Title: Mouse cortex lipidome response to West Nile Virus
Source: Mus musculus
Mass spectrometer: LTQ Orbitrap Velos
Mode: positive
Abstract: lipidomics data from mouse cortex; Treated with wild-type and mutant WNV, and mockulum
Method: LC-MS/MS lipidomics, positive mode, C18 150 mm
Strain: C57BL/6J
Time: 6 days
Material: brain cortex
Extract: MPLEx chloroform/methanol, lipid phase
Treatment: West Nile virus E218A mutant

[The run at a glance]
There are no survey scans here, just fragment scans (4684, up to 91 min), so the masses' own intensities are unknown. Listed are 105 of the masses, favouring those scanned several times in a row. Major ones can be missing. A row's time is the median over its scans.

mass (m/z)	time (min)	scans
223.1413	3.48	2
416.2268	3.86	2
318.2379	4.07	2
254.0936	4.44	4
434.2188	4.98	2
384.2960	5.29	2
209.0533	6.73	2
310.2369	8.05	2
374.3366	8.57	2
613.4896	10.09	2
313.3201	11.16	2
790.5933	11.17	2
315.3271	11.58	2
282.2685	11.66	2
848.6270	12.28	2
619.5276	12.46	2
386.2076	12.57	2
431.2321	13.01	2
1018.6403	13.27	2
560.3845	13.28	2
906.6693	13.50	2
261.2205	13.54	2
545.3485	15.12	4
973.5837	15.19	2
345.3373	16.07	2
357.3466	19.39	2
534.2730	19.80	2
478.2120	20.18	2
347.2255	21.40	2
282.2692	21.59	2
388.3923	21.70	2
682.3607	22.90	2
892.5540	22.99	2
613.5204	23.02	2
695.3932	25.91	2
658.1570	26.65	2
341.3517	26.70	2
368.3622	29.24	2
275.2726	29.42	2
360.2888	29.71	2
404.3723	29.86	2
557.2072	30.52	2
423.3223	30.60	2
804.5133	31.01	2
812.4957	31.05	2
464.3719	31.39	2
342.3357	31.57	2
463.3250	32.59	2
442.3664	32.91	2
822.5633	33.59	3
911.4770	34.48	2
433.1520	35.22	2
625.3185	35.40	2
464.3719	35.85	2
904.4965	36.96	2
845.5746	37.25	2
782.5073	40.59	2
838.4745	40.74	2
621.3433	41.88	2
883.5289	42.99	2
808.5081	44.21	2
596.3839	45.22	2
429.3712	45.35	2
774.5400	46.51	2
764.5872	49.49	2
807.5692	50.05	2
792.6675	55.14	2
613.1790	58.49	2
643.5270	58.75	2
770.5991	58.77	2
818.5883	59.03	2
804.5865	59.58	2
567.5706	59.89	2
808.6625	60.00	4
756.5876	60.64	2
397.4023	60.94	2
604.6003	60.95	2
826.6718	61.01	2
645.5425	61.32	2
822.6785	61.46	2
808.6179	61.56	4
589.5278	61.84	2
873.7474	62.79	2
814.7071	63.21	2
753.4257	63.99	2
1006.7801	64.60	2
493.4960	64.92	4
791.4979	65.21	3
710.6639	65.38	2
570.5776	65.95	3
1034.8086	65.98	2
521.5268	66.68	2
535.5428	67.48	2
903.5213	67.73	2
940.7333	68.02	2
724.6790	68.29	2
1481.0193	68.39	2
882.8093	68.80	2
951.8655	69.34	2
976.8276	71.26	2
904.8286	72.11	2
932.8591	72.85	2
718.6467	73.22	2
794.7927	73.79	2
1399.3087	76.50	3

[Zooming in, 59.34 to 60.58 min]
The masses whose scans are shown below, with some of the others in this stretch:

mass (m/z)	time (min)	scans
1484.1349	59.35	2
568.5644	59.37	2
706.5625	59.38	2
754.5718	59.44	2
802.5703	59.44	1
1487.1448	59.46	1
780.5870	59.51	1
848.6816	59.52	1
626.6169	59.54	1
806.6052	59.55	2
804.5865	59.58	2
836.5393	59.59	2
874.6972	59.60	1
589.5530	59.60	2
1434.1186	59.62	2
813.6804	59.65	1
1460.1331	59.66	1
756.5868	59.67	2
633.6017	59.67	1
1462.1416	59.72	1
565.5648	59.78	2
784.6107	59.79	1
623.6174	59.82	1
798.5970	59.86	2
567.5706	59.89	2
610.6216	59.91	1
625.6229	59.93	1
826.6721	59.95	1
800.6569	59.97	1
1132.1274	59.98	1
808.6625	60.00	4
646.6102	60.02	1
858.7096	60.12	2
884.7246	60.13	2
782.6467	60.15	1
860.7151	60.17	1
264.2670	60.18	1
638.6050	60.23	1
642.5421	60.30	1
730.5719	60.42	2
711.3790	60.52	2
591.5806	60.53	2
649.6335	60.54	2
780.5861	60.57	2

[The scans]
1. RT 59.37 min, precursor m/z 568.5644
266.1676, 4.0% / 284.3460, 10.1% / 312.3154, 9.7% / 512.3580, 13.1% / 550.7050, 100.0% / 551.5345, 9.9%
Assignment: Tentative composition C36H74NO3+.

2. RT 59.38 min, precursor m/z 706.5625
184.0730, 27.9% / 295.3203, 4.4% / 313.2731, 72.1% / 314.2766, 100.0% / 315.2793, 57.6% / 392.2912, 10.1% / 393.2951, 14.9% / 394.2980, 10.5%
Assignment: Tentative composition C39H79NO7P+. The selected precursor is its M+2 isotope peak.

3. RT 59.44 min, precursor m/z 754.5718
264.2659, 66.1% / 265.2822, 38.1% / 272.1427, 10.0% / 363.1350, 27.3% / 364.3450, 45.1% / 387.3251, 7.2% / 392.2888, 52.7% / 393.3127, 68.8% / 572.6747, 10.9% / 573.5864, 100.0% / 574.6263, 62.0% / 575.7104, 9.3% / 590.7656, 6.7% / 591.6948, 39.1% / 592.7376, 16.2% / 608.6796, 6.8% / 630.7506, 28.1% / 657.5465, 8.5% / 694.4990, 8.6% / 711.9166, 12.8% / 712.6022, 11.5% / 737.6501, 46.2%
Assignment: Peaks explained: 574.6263 C40H80N+, 393.3127 C21H46O4P+, 363.1350 C19H24O5P+. Tentatively the lipid PE 38:2 (C43H82NO8P, [M+H-H2O]+).

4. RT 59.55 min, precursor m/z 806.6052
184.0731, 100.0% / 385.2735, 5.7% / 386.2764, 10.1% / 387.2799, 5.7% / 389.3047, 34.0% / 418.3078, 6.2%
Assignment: Assigned product ions: 418.3078 C22H45NO4P+, 389.3047 C25H41O3+, 184.0731 C5H15NO4P+. Tentative composition C47H85NO7P+. Estimated probability 0.69.

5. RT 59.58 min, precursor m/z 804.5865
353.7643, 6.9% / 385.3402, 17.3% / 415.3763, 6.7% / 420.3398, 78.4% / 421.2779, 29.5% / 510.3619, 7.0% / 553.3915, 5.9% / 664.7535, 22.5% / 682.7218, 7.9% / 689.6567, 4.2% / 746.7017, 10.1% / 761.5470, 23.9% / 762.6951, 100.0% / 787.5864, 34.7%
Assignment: Composition C47H83NO7P+; not identified further. A better scan would help confirm this. Estimated probability 0.98.

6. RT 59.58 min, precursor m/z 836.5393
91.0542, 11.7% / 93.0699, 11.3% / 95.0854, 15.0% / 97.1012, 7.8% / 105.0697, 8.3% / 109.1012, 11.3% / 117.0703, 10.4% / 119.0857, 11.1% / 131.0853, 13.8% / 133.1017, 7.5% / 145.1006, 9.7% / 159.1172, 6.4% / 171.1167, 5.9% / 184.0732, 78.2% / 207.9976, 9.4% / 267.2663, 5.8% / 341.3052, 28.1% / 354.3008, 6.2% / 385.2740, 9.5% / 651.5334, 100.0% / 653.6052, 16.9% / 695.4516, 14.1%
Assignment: Lipid: PS 40:6 (C46H78NO10P, [M+H]+). Only the total of carbons and double bonds is known.

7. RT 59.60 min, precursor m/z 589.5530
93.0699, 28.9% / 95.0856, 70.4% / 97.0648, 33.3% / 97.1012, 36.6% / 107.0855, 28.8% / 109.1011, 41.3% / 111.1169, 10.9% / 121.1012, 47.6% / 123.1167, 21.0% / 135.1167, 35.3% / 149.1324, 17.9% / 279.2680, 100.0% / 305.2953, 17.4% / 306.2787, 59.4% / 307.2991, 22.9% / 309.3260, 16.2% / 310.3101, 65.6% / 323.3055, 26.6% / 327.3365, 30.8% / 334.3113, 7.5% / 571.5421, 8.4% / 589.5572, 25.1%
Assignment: Tentative composition C39H73O3+. Estimated probability 0.59.

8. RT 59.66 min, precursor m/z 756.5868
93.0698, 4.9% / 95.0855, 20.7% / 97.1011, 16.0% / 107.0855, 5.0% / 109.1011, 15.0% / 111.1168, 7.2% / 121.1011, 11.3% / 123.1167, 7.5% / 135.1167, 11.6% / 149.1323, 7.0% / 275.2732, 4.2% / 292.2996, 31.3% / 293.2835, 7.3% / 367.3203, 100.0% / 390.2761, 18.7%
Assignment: Composition C43H83NO7P+; not identified further. Estimated probability 0.99.

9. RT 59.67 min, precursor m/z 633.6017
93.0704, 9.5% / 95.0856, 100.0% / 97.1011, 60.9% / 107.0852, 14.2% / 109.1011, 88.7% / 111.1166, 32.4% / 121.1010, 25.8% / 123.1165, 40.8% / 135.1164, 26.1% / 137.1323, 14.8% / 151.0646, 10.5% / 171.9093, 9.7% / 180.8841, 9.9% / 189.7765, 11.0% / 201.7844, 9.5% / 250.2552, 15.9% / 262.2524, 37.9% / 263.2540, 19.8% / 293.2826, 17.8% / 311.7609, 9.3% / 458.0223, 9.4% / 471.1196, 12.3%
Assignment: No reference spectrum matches. Formula: undetermined. Low-mass fragments fit 123.1165 C9H15+, 111.1166 C8H15+, 109.1011 C8H13+, 97.1011 C7H13+, 95.0856 C7H11+.

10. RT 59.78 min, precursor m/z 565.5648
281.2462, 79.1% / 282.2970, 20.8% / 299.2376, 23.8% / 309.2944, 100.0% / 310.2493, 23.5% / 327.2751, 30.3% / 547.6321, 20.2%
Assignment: Composition C36H73N2O2+; not identified further. A better scan would help confirm this. Some main peaks are unassigned, so the spectrum may be mixed.

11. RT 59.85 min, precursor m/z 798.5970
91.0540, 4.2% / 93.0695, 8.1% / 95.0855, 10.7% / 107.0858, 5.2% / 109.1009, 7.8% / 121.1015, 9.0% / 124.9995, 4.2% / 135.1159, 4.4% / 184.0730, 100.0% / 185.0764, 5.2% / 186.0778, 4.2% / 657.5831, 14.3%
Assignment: Fragment formulas: 657.5831 C43H77O4+, 184.0730 C5H15NO4P+. Composition C45H85NO8P+; not identified further. Estimated probability 1.00.

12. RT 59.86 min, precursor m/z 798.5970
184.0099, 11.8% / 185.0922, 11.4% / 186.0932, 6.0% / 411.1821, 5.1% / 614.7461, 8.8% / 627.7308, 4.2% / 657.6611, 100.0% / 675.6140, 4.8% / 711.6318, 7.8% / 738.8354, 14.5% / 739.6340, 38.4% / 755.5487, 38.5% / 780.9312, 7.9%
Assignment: Composition C45H85NO8P+; not identified further. A better scan would help confirm this.

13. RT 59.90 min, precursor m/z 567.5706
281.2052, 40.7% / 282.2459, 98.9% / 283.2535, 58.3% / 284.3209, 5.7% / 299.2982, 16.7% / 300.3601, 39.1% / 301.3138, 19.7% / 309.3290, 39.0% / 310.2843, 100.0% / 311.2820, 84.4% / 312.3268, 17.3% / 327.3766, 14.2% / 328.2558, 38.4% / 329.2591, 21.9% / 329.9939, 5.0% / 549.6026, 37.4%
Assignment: Tentative composition C36H73N2O2+. The selected precursor is its M+2 isotope peak.

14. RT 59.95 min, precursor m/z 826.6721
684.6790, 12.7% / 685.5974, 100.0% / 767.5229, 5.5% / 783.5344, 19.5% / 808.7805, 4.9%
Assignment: Tentative composition C48H92NO9+. Another ion of the same compound would help confirm this. Estimated probability 0.56.

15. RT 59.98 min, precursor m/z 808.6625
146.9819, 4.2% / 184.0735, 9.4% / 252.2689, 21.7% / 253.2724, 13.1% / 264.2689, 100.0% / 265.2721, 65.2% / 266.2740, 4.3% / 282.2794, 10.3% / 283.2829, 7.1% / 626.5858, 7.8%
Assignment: Lipid: HexCer 18:1;O2/24:2 (C48H89NO8, [M+H]+). Double-bond positions are not determined.

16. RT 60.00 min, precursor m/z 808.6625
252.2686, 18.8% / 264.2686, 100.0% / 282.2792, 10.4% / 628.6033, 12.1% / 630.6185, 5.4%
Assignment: Peaks explained: 630.6185 C42H80NO2+, 628.6033 C42H78NO2+, 282.2792 C18H36NO+, 264.2686 C18H34N+, 252.2686 C17H34N+. Lipid: HexCer 18:1;O2/24:2 (C48H89NO8, [M+H]+). Double-bond positions are not determined.

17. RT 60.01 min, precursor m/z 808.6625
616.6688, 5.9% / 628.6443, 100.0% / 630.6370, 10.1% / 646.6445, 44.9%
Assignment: Composition C48H90NO8+; not identified further. A better scan would help confirm this.

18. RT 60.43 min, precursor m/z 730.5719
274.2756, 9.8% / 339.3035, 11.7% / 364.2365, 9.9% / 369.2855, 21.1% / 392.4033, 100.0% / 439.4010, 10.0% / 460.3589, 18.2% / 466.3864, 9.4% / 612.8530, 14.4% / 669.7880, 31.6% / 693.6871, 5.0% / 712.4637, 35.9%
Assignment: Composition C41H81NO7P+; not identified further. A better scan would help confirm this.

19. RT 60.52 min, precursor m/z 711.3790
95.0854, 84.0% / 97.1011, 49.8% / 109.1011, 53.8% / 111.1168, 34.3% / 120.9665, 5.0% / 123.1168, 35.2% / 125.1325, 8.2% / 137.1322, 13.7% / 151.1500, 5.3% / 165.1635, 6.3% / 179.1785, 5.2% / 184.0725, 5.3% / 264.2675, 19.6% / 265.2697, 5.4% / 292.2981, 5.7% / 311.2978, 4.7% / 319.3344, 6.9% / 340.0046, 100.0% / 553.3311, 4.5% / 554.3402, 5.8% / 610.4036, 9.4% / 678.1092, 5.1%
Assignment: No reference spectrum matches. Formula: undetermined. Low-mass fragments fit 123.1168 C9H15+, 111.1168 C8H15+, 109.1011 C8H13+, 97.1011 C7H13+, 95.0854 C7H11+.

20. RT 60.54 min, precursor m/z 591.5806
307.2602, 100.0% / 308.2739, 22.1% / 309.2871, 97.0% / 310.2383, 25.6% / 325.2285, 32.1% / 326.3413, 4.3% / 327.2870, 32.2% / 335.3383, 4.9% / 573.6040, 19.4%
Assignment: Composition C38H75N2O2+; not identified further. A better scan would help confirm this.

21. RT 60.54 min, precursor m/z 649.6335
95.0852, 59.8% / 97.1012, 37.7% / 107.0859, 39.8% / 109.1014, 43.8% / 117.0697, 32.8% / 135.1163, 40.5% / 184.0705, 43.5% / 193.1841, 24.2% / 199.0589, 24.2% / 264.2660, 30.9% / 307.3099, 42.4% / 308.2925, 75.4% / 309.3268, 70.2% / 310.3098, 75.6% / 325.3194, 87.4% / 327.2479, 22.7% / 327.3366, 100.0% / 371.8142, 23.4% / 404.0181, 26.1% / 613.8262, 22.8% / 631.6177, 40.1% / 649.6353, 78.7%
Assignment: Possibly a dimer of the ion at 325.3194. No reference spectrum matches. Formula: undetermined. Low-mass fragments fit 135.1163 C10H15+, 109.1014 C8H13+, 107.0859 C8H11+, 97.1012 C7H13+, 95.0852 C7H11+.

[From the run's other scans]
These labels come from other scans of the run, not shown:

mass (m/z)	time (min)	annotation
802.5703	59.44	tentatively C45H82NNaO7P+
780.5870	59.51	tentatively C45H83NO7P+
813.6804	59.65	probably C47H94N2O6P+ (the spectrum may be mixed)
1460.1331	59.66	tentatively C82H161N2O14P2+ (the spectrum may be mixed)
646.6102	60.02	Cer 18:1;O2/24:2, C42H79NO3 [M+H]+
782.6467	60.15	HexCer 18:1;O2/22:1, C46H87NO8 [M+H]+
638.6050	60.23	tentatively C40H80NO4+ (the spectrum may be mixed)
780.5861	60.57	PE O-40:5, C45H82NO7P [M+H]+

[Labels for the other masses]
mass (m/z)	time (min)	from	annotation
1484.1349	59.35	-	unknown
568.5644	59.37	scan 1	tentatively C36H74NO3+
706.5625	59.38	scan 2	perhaps an isotope peak of C39H79NO7P+
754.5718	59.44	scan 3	tentatively PE 38:2, C43H82NO8P [M+H-H2O]+
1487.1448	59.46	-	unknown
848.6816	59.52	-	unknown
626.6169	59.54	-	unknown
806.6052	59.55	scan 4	tentatively C47H85NO7P+
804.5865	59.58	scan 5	probably C47H83NO7P+
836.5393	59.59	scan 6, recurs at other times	PS 40:6, C46H78NO10P [M+H]+ (perhaps background, or a peak's tail)
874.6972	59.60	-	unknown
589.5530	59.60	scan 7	tentatively C39H73O3+
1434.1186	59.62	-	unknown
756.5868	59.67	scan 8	C43H83NO7P+
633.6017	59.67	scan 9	unknown
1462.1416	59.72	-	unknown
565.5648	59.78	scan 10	probably C36H73N2O2+ (the spectrum may be mixed)
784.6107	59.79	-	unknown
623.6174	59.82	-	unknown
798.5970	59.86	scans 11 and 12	C45H85NO8P+
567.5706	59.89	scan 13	perhaps an isotope peak of C36H73N2O2+
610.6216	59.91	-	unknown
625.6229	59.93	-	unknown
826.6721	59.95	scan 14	tentatively C48H92NO9+
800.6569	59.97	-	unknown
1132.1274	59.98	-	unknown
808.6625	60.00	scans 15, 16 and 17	HexCer 18:1;O2/24:2, C48H89NO8 [M+H]+
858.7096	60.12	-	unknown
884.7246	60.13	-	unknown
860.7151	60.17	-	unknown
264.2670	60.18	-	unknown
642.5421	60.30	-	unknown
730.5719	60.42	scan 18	probably C41H81NO7P+
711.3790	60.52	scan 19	unknown
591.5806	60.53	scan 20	probably C38H75N2O2+
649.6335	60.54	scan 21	unknown